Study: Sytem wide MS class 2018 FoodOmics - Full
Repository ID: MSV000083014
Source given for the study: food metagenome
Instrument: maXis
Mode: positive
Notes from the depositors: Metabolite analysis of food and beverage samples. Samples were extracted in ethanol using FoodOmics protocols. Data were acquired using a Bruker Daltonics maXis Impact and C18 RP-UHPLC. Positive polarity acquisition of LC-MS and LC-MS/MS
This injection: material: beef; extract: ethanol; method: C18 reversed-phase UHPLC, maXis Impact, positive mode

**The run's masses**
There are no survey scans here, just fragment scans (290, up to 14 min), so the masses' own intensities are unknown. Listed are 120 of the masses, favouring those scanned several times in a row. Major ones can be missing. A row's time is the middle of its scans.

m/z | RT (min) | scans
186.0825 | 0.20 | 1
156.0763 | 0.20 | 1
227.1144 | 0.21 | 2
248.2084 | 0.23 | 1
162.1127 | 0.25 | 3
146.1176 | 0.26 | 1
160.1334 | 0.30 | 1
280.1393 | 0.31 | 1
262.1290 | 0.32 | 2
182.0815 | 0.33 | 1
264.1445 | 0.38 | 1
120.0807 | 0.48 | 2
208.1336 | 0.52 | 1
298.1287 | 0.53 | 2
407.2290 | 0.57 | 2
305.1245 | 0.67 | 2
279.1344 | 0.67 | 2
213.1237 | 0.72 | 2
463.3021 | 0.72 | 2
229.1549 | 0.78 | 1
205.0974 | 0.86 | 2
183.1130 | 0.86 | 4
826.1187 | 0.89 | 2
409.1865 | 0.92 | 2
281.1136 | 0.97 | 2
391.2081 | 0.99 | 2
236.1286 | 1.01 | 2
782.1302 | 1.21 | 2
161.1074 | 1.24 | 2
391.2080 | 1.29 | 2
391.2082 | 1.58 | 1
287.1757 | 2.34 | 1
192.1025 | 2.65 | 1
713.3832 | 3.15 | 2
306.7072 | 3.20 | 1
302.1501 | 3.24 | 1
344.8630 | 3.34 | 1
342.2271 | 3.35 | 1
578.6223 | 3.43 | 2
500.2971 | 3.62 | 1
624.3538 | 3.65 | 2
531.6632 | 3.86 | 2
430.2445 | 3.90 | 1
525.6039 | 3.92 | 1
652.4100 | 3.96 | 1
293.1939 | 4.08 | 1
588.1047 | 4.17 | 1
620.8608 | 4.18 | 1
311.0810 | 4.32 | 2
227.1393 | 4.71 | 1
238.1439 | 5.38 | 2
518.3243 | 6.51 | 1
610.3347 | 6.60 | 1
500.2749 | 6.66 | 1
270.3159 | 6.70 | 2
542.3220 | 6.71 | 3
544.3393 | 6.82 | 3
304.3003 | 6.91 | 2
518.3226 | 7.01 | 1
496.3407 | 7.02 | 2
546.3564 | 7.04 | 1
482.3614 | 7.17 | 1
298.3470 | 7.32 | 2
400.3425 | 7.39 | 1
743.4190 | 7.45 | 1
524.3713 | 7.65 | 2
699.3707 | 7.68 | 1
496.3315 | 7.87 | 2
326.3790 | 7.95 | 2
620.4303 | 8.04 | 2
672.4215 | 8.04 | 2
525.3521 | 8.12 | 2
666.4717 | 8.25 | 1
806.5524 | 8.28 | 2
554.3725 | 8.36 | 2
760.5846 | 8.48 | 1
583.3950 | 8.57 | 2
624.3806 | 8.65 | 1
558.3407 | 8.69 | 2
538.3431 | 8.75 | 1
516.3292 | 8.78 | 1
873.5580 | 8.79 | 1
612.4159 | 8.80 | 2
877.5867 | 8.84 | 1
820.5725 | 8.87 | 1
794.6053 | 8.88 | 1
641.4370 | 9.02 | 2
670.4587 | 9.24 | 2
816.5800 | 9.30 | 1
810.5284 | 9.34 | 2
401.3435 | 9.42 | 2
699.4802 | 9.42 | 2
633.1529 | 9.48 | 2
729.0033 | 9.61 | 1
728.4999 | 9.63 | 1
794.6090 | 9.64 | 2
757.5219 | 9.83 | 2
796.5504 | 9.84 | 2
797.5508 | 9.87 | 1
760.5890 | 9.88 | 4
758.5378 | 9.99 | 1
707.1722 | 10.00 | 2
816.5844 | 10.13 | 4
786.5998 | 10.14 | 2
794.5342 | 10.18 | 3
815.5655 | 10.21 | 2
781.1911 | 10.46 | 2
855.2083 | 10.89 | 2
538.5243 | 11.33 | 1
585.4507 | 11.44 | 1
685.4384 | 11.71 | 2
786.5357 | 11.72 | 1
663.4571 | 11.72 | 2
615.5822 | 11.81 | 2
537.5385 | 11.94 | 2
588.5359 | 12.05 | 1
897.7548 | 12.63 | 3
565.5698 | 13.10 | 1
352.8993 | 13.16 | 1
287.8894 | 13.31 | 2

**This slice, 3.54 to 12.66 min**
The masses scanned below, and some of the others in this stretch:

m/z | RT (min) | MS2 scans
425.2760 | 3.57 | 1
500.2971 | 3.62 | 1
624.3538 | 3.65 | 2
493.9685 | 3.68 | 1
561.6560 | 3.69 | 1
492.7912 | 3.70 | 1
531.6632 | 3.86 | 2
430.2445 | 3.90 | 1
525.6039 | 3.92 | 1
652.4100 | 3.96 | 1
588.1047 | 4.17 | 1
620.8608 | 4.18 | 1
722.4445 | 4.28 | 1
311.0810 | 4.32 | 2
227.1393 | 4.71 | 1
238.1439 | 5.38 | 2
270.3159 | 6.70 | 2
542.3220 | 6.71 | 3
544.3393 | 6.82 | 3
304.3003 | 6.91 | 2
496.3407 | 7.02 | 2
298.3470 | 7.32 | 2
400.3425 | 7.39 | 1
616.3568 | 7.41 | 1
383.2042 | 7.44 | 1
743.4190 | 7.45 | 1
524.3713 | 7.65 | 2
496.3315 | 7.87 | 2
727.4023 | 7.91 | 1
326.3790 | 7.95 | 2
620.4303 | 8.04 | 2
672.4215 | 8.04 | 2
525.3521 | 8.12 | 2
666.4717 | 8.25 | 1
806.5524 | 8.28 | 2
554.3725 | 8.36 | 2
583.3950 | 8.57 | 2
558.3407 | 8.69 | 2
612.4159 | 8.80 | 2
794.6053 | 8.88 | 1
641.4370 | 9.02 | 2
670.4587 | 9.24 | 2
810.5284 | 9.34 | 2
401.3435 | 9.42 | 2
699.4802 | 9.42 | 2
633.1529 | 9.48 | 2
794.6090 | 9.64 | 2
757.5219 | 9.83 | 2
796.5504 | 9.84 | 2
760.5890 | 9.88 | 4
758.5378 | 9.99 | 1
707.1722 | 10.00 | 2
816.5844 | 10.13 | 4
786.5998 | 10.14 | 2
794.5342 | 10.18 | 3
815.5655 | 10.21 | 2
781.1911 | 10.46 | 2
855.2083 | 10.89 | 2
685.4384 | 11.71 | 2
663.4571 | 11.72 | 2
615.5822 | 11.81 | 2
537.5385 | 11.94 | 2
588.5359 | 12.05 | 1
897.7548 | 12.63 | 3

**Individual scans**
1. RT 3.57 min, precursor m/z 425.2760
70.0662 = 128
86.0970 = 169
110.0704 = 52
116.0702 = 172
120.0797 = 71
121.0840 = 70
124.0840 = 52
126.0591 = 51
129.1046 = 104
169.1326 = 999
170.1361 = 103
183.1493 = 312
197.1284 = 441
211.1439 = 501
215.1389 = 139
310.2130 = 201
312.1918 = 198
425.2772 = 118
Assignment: C21H37N4O5+; most likely C21H36N4O5 as [M+H]+. No structure assigned.
Candidates for C21H36N4O5 [M+H]+, with the chance of each:
CC(C)CC(N)C(=O)N1CCCC1C(=O)NC(C(=O)N1CCCC1C(=O)O)C(C)C (in silico) 0.14
CCC(C)C(N)C(=O)N1CCCC1C(=O)NC(C(=O)N1CCCC1C(=O)O)C(C)C (in silico) 0.04
something else 0.82
Peak formulas, by exact mass:
70.0662 C4H8N+
86.0970 C5H12N+
116.0702 C5H10NO2+
183.1493 C10H19N2O+
197.1284 C10H17N2O2+
211.1439 C11H19N2O2+
215.1389 C10H19N2O3+
310.2130 C16H28N3O3+
312.1918 C15H26N3O4+
425.2772 C21H37N4O5+ precursor

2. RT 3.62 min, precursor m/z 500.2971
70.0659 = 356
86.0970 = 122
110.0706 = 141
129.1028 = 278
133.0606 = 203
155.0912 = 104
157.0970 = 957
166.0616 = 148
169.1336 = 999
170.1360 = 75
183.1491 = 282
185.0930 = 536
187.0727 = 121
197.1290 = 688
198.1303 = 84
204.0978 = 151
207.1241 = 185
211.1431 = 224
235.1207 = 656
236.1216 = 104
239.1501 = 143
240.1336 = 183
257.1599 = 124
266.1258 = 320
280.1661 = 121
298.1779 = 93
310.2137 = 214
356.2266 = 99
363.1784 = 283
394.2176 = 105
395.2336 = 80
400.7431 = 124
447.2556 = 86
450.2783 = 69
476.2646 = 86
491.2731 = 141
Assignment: Tentative formulas, best first: C24H42N3O8+, score 0.12. Low-mass fragments fit 129.1028 C6H13N2O+, 86.0970 C5H12N+, 70.0659 C4H8N+. Possible markers: 70.0659 (proline immonium).

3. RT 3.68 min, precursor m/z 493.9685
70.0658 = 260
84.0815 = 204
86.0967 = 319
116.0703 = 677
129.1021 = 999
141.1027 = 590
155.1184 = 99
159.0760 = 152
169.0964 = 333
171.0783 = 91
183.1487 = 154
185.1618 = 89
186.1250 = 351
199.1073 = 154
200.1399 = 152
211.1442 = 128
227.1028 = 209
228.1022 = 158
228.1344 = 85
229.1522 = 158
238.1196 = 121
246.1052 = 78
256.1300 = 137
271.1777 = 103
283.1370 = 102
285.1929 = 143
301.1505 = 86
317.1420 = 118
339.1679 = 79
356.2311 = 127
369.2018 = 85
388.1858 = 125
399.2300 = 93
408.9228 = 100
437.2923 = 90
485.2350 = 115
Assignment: Low-mass fragments fit 159.0760 C6H11N2O3+, 155.1184 C8H15N2O+, 141.1027 C7H13N2O+, 116.0703 C5H10NO2+, 86.0967 C5H12N+, 84.0815 C5H10N+, 70.0658 C4H8N+. Possible markers: 86.0967 (leucine or isoleucine immonium), 84.0815 (lysine or pipecolate immonium), 70.0658 (proline immonium).

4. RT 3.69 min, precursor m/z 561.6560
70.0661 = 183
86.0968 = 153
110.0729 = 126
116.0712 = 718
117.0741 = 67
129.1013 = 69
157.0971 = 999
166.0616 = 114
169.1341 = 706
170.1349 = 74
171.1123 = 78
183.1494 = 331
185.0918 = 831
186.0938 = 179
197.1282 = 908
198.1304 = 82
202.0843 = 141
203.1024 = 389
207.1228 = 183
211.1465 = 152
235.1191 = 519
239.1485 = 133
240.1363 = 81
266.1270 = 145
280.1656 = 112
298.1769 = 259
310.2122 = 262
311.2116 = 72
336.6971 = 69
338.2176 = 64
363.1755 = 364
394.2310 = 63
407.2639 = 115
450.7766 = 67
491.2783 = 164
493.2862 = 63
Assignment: Low-mass fragments fit 169.1341 C9H17N2O+, 116.0712 C5H10NO2+, 86.0968 C5H12N+, 70.0661 C4H8N+. Possible markers: 86.0968 (leucine or isoleucine immonium), 70.0661 (proline immonium).

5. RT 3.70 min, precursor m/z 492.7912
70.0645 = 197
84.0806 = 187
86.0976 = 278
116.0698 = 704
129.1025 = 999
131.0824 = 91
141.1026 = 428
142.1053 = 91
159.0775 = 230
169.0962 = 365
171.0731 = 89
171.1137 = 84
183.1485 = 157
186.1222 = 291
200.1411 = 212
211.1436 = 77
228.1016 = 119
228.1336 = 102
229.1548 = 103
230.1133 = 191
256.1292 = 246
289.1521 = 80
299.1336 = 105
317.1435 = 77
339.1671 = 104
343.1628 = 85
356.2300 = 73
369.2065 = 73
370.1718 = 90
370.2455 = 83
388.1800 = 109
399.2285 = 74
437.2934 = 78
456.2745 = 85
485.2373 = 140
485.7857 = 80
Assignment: Low-mass fragments fit 141.1026 C7H13N2O+, 129.1025 C6H13N2O+, 84.0806 C5H10N+, 70.0645 C4H8N+. Possible markers: 84.0806 (lysine or pipecolate immonium), 70.0645 (proline immonium).

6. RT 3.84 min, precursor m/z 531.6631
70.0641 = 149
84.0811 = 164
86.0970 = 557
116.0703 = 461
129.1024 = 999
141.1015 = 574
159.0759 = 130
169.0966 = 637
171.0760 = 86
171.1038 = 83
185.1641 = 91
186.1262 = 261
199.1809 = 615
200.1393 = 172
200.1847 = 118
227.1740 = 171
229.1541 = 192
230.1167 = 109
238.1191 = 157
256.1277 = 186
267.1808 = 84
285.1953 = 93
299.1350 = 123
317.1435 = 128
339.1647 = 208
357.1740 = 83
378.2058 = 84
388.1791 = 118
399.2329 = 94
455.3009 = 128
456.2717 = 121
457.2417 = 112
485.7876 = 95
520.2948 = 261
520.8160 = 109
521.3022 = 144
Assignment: Low-mass fragments fit 171.0760 C7H11N2O3+, 159.0759 C6H11N2O3+, 116.0703 C5H10NO2+, 86.0970 C5H12N+, 84.0811 C5H10N+. Possible markers: 86.0970 (leucine or isoleucine immonium), 84.0811 (lysine or pipecolate immonium).

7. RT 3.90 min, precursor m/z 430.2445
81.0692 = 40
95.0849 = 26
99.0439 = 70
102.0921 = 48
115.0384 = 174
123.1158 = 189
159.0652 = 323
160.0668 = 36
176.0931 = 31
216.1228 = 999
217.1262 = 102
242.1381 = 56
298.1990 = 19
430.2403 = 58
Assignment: [M+H]+ of C21H35NO8, probably COC(=O)CCC(=O)OCCN1C(C)(C)CC(OC(=O)CCC(=O)OC)CC1(C)C.
Candidates for C21H35NO8 [M+H]+, with the chance of each:
COC(=O)CCC(=O)OCCN1C(C)(C)CC(OC(=O)CCC(=O)OC)CC1(C)C 0.78
something else 0.22
Peak formulas, by exact mass:
99.0439 C5H7O2+
102.0921 C5H12NO+
115.0384 C5H7O3+ (piece *C(=O)CCC(=O)OC)
159.0652 C7H11O4+ (piece *CCOC(=O)CCC(=O)OC)
216.1228 C10H18NO4+
242.1381 C12H20NO4+
430.2403 C21H36NO8+ precursor

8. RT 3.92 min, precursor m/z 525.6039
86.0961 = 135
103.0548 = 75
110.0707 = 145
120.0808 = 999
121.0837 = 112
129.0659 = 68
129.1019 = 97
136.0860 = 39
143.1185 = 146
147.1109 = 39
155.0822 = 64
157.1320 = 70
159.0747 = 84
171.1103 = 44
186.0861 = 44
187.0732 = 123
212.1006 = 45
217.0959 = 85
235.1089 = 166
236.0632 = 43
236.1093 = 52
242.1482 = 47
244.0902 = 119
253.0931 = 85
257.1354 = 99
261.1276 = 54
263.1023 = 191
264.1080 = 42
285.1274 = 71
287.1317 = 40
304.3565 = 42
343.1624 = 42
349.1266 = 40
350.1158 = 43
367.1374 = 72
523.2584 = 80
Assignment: Low-mass fragments fit 143.1185 C7H15N2O+, 129.0659 C5H9N2O2+, 120.0808 C8H10N+, 110.0707 C5H8N3+, 103.0548 C8H7+, 86.0961 C5H12N+. Possible markers: 120.0808 (phenylalanine immonium).

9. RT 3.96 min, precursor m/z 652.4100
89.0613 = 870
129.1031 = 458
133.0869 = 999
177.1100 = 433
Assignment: [M+NH4]+ of C28H58O15, probably HO-PEG14-OH, OCCOCCOCCOCCOCCOCCOCCOCCOCCOCCOCCOCCOCCOCCO. Some main peaks are unassigned, so the spectrum may be mixed.

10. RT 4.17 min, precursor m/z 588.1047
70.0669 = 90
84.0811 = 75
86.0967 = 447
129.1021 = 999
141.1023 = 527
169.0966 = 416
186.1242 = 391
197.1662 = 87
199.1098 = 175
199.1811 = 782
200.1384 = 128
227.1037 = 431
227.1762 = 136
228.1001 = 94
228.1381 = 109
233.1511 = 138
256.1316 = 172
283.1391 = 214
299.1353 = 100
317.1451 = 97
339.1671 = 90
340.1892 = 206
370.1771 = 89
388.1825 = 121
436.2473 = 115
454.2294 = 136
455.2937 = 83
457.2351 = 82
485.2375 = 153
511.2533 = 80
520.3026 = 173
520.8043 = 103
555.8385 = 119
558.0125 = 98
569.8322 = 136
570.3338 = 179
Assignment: Low-mass fragments fit 86.0967 C5H12N+, 84.0811 C5H10N+. Possible markers: 86.0967 (leucine or isoleucine immonium).

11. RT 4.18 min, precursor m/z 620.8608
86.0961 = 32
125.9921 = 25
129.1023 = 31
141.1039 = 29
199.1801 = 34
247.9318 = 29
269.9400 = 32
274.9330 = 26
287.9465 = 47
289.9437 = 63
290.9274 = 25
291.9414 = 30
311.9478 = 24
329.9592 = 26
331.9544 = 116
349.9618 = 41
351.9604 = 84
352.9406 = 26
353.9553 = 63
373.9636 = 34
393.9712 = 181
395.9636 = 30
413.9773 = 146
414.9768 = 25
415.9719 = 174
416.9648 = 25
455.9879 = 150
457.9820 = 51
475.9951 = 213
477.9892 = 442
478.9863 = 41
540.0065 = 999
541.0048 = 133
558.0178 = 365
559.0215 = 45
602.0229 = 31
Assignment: Reads as inorganic or metal-containing ion.

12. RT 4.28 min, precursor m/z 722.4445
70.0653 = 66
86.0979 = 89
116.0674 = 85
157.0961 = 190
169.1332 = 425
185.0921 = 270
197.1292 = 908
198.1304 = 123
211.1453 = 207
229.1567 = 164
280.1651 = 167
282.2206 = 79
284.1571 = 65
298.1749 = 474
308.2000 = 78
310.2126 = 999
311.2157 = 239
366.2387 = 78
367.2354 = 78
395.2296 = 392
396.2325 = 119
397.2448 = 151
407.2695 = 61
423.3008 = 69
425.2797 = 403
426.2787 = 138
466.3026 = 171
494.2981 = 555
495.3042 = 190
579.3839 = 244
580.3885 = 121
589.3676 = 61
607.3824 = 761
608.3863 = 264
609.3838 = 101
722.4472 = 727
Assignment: C35H60N7O9+; most likely C35H59N7O9 as [M+H]+. No structure assigned. Class: Polypeptides.
Peak formulas, by exact mass:
70.0653 C4H8N+
169.1332 C9H17N2O+
185.0921 C8H13N2O3+
197.1292 C10H17N2O2+
211.1453 C11H19N2O2+
229.1567 C14H19N3+•
280.1651 C14H22N3O3+
282.2206 C20H28N+
284.1571 C8H22N5O6+
310.2126 C16H28N3O3+
367.2354 C18H31N4O4+
407.2695 C26H35N2O2+
423.3008 C27H39N2O2+
425.2797 C26H37N2O3+
494.2981 C24H40N5O6+
609.3838 C31H53N4O8+
722.4472 C35H60N7O9+ precursor

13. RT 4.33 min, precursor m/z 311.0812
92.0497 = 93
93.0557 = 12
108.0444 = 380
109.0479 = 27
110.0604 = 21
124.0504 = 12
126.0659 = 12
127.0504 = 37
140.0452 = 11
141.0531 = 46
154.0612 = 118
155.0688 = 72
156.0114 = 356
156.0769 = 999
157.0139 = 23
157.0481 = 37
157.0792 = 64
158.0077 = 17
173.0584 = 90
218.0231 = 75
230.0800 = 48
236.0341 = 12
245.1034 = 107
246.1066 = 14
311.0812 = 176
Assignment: [M+H]+ of C12H14N4O4S, probably Sulfadimethoxine, COc1cc(NS(=O)(=O)c2ccc(N)cc2)nc(OC)n1.
Candidates for C12H14N4O4S [M+H]+, with the chance of each:
Sulfadimethoxine, COc1cc(NS(=O)(=O)c2ccc(N)cc2)nc(OC)n1 0.79
sulphamoprine, COc1cc(OC)nc(NS(=O)(=O)c2ccc(N)cc2)n1 0.09
Sulfadoxine, COc1ncnc(NS(=O)(=O)c2ccc(N)cc2)c1OC 0.05
something else 0.07
Peak formulas, by exact mass:
92.0497 C6H6N+ (piece *c1ccc(N)cc1)
108.0444 C6H6NO+
154.0612 C6H8N3O2+ (piece *Nc1cc(OC)nc(OC)n1)
156.0114 C6H6NO2S+ (piece *S(=O)(=O)c1ccc(N)cc1)
156.0769 C6H10N3O2+ (piece *Nc1cc(OC)nc(OC)n1)
218.0231 C6H8N3O4S+ (piece *S(=O)(=O)Nc1cc(OC)nc(OC)n1)
245.1034 C12H13N4O2+
311.0812 C12H15N4O4S+ precursor

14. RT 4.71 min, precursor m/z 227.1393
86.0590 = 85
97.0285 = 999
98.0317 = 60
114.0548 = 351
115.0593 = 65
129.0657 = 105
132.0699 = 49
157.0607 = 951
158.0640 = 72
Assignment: Tentatively pentobarbital, CCCC(C)C1(CC)C(=O)NC(=O)NC1=O (C11H18N2O3, [M+H]+).
Candidates for C11H18N2O3 [M+H]+, with the chance of each:
pentobarbital, CCCC(C)C1(CC)C(=O)NC(=O)NC1=O 0.58
5-ethyl-5-pentan-3-yl-1,3-diazinane-2,4,6-trione, CCC(CC)C1(CC)C(=O)NC(=O)NC1=O 0.06
Amobarbital, CCC1(CCC(C)C)C(=O)N=C(O)NC1=O 0.06
5-ethyl-1-pentan-2-yl-1,3-diazinane-2,4,6-trione, CCCC(C)N1C(=O)NC(=O)C(CC)C1=O 0.05
something else 0.25
Peak formulas, by exact mass:
97.0285 C5H5O2+
114.0548 C5H8NO2+
129.0657 C5H9N2O2+
157.0607 C6H9N2O3+

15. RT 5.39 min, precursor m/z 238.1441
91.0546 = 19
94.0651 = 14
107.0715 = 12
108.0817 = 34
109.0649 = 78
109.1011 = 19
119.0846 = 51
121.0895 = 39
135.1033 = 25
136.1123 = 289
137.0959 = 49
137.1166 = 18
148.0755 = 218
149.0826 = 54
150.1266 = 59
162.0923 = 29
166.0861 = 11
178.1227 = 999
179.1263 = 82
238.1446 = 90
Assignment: C13H20NO3+; most likely C13H19NO3 as [M+H]+. No structure assigned.
Peak formulas, by exact mass:
109.0649 C7H9O+
136.1123 C9H14N+
137.0959 C9H13O+
148.0755 C9H10NO+
178.1227 C11H16NO+
238.1446 C13H20NO3+ precursor

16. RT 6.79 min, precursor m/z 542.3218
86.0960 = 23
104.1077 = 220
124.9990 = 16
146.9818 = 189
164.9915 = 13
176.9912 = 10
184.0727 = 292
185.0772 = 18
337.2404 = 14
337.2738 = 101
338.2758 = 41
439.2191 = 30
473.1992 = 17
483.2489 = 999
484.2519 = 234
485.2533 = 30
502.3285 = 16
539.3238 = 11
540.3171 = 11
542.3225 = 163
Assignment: C26H50NNaO7P+; most likely C26H50NO7P as [M+Na]+. No structure assigned. Class: Glycerophospholipids.
Peak formulas, by exact mass:
104.1077 C5H14NO+
146.9818 C2H5NaO4P+
337.2738 C21H37O3+
483.2489 C23H41NaO7P+

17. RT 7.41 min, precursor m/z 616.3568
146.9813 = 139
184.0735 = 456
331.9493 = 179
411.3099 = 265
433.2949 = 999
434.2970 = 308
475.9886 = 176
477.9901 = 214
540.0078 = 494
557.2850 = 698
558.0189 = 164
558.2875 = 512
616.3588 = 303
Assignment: Tentatively the lipid PC 21:1;O (C29H56NO9P, [M+Na]+).
Peak formulas, by exact mass:
146.9813 C2H5NaO4P+
557.2850 C26H47NaO9P+
616.3588 C29H56NNaO9P+ precursor

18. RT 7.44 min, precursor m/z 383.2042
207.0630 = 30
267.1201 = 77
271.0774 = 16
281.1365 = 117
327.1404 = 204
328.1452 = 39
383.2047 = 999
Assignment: [M+Na]+ of C18H32O7, probably Tributyl citrate, CCCCOC(=O)CC(O)(CC(=O)OCCCC)C(=O)OCCCC.
Candidates for C18H32O7 [M+Na]+, with the chance of each:
Tributyl citrate, CCCCOC(=O)CC(O)(CC(=O)OCCCC)C(=O)OCCCC 0.87
tris(2-methylpropyl) 2-hydroxypropane-1,2,3-tricarboxylate, CC(C)COC(=O)CC(O)(CC(=O)OCC(C)C)C(=O)OCC(C)C 0.06
something else 0.07
Peak formulas, by exact mass:
207.0630 C9H12NaO4+
267.1201 C12H20NaO5+
281.1365 C13H22NaO5+
327.1404 C14H24NaO7+
383.2047 C18H32NaO7+ precursor

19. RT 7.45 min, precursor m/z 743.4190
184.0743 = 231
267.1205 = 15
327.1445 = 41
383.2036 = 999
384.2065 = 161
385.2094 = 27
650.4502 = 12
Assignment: Elutes with scan 18, and the two masses fit one molecule, C18H32O7, as [M+Na]+ there and [2M+Na]+ here. [2M+Na]+ of C18H32O7, probably Tributyl citrate, CCCCOC(=O)CC(O)(CC(=O)OCCCC)C(=O)OCCCC. This ion alone may not settle the call.
Peak formulas, by exact mass:
327.1445 C16H23O7+
383.2036 C18H32NaO7+

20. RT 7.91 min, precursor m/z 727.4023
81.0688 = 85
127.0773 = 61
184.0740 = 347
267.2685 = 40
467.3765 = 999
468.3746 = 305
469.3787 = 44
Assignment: Tentative formulas, best first: C36H59N2O13+, score 0.09.

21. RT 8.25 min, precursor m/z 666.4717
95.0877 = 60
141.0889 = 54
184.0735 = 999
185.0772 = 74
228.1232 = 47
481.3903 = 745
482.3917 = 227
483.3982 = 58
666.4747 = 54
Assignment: C34H69NO9P+; most likely C34H68NO9P as [M+H]+. No structure assigned. Class: Glycerophospholipids.
Peak formulas, by exact mass:
184.0735 C5H15NO4P+
228.1232 C11H18NO4+
481.3903 C29H53O5+
483.3982 C29H56O3P+
666.4747 C34H69NO9P+ precursor

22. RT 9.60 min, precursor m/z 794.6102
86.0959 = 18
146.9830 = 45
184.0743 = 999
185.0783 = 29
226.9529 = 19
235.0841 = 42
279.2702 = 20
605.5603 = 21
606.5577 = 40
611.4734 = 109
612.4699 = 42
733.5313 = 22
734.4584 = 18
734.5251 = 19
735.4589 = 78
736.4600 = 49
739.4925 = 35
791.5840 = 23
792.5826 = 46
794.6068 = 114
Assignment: C46H85NO7P+; most likely C46H84NO7P as [M+H]+. No structure assigned. This scan alone may not settle the call.
Peak formulas, by exact mass:
184.0743 C5H15NO4P+
606.5577 C35H77NO4P+
794.6068 C46H85NO7P+ precursor

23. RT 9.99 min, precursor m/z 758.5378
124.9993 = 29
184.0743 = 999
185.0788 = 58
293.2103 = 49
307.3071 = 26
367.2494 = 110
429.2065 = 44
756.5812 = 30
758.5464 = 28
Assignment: Tentatively the lipid PE 36:3;O (C41H76NO9P, [M+H]+).
Peak formulas, by exact mass:
184.0743 C5H15NO4P+
293.2103 C18H29O3+
367.2494 C21H35O5+
429.2065 C21H34O7P+

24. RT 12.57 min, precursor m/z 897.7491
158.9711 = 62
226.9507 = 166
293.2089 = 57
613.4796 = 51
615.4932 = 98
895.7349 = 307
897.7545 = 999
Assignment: Composition C55H102NaO7+; not identified further.

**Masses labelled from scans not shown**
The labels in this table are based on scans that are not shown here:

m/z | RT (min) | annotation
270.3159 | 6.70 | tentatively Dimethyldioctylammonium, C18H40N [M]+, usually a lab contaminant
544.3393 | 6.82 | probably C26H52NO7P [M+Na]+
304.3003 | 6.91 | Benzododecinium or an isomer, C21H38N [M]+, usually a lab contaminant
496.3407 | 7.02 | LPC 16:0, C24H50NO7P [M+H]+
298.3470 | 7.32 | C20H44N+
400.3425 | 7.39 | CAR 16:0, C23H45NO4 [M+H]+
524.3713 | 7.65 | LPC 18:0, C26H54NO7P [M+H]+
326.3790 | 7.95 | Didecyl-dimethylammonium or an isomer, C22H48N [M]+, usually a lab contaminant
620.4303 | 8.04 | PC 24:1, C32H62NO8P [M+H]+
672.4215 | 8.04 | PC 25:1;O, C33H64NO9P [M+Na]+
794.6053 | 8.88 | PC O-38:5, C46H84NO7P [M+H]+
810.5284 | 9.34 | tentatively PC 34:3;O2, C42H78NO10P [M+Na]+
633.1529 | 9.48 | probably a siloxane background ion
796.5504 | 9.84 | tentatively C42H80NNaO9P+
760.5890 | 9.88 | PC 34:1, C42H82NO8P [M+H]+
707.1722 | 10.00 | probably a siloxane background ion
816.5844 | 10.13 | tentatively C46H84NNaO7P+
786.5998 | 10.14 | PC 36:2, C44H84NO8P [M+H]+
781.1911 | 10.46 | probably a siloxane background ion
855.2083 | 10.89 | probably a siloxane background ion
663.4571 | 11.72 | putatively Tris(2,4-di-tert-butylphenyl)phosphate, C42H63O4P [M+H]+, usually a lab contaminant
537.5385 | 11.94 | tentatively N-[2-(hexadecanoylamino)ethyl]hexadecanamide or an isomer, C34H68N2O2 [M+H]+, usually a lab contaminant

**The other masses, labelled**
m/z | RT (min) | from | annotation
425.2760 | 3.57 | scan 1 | probably C21H36N4O5 [M+H]+
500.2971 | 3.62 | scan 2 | not assigned
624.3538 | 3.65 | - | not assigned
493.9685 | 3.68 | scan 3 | not assigned
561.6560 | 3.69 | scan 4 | not assigned
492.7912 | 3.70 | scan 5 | not assigned
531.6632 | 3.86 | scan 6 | not assigned
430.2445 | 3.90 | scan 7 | likely COC(=O)CCC(=O)OCCN1C(C)(C)CC(OC(=O)CCC(=O)OC)CC1(C)C, C21H35NO8 [M+H]+, usually a lab contaminant
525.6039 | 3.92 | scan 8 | not assigned
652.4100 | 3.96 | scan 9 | likely HO-PEG14-OH, C28H58O15 [M+NH4]+ (the spectrum may be mixed), usually a lab contaminant
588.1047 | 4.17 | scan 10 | not assigned
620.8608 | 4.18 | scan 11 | probably an inorganic or metal-containing ion
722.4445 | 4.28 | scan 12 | probably C35H59N7O9 [M+H]+
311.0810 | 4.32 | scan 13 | likely Sulfadimethoxine, C12H14N4O4S [M+H]+, often an added standard
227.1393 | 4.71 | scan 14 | tentatively pentobarbital, C11H18N2O3 [M+H]+
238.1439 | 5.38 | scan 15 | probably C13H19NO3 [M+H]+
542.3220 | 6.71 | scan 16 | probably C26H50NO7P [M+Na]+
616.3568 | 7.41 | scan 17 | tentatively PC 21:1;O, C29H56NO9P [M+Na]+
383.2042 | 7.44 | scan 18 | likely Tributyl citrate, C18H32O7 [M+Na]+, usually a lab contaminant
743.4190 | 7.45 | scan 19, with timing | probably [2M+Na]+ of the molecule that gives 383.2042 (likely Tributyl citrate), usually a lab contaminant
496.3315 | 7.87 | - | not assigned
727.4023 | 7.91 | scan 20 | not assigned
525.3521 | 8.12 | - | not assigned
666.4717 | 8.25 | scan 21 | probably C34H68NO9P [M+H]+
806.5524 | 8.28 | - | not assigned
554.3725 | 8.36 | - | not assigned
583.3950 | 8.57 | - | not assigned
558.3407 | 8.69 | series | likely a PEG-type polymer or detergent, one of a series 44.026 Da apart in neutral mass
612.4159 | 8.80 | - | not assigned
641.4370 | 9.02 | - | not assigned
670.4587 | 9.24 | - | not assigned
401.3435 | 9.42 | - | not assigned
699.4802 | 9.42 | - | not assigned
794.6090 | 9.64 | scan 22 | probably C46H84NO7P [M+H]+
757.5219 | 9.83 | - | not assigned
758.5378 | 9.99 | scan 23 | tentatively PE 36:3;O, C41H76NO9P [M+H]+
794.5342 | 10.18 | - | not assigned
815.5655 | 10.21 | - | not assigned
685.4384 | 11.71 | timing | probably [M+Na]+ of the molecule that gives 663.4571 (putatively Tris(2,4-di-tert-butylphenyl)phosphate), usually a lab contaminant
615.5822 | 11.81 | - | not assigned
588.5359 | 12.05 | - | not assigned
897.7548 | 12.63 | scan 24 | probably C55H102NaO7+

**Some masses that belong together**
- At 7.44 min, 2 masses probably come from one molecule, likely Tributyl citrate (C18H32O7), usually a lab contaminant: 383.2042 [M+Na]+ and 743.4190 [2M+Na]+.
- At 11.72 min, 2 masses probably come from one molecule, putatively Tris(2,4-di-tert-butylphenyl)phosphate (C42H63O4P), usually a lab contaminant: 663.4571 [M+H]+ and 685.4384 [M+Na]+.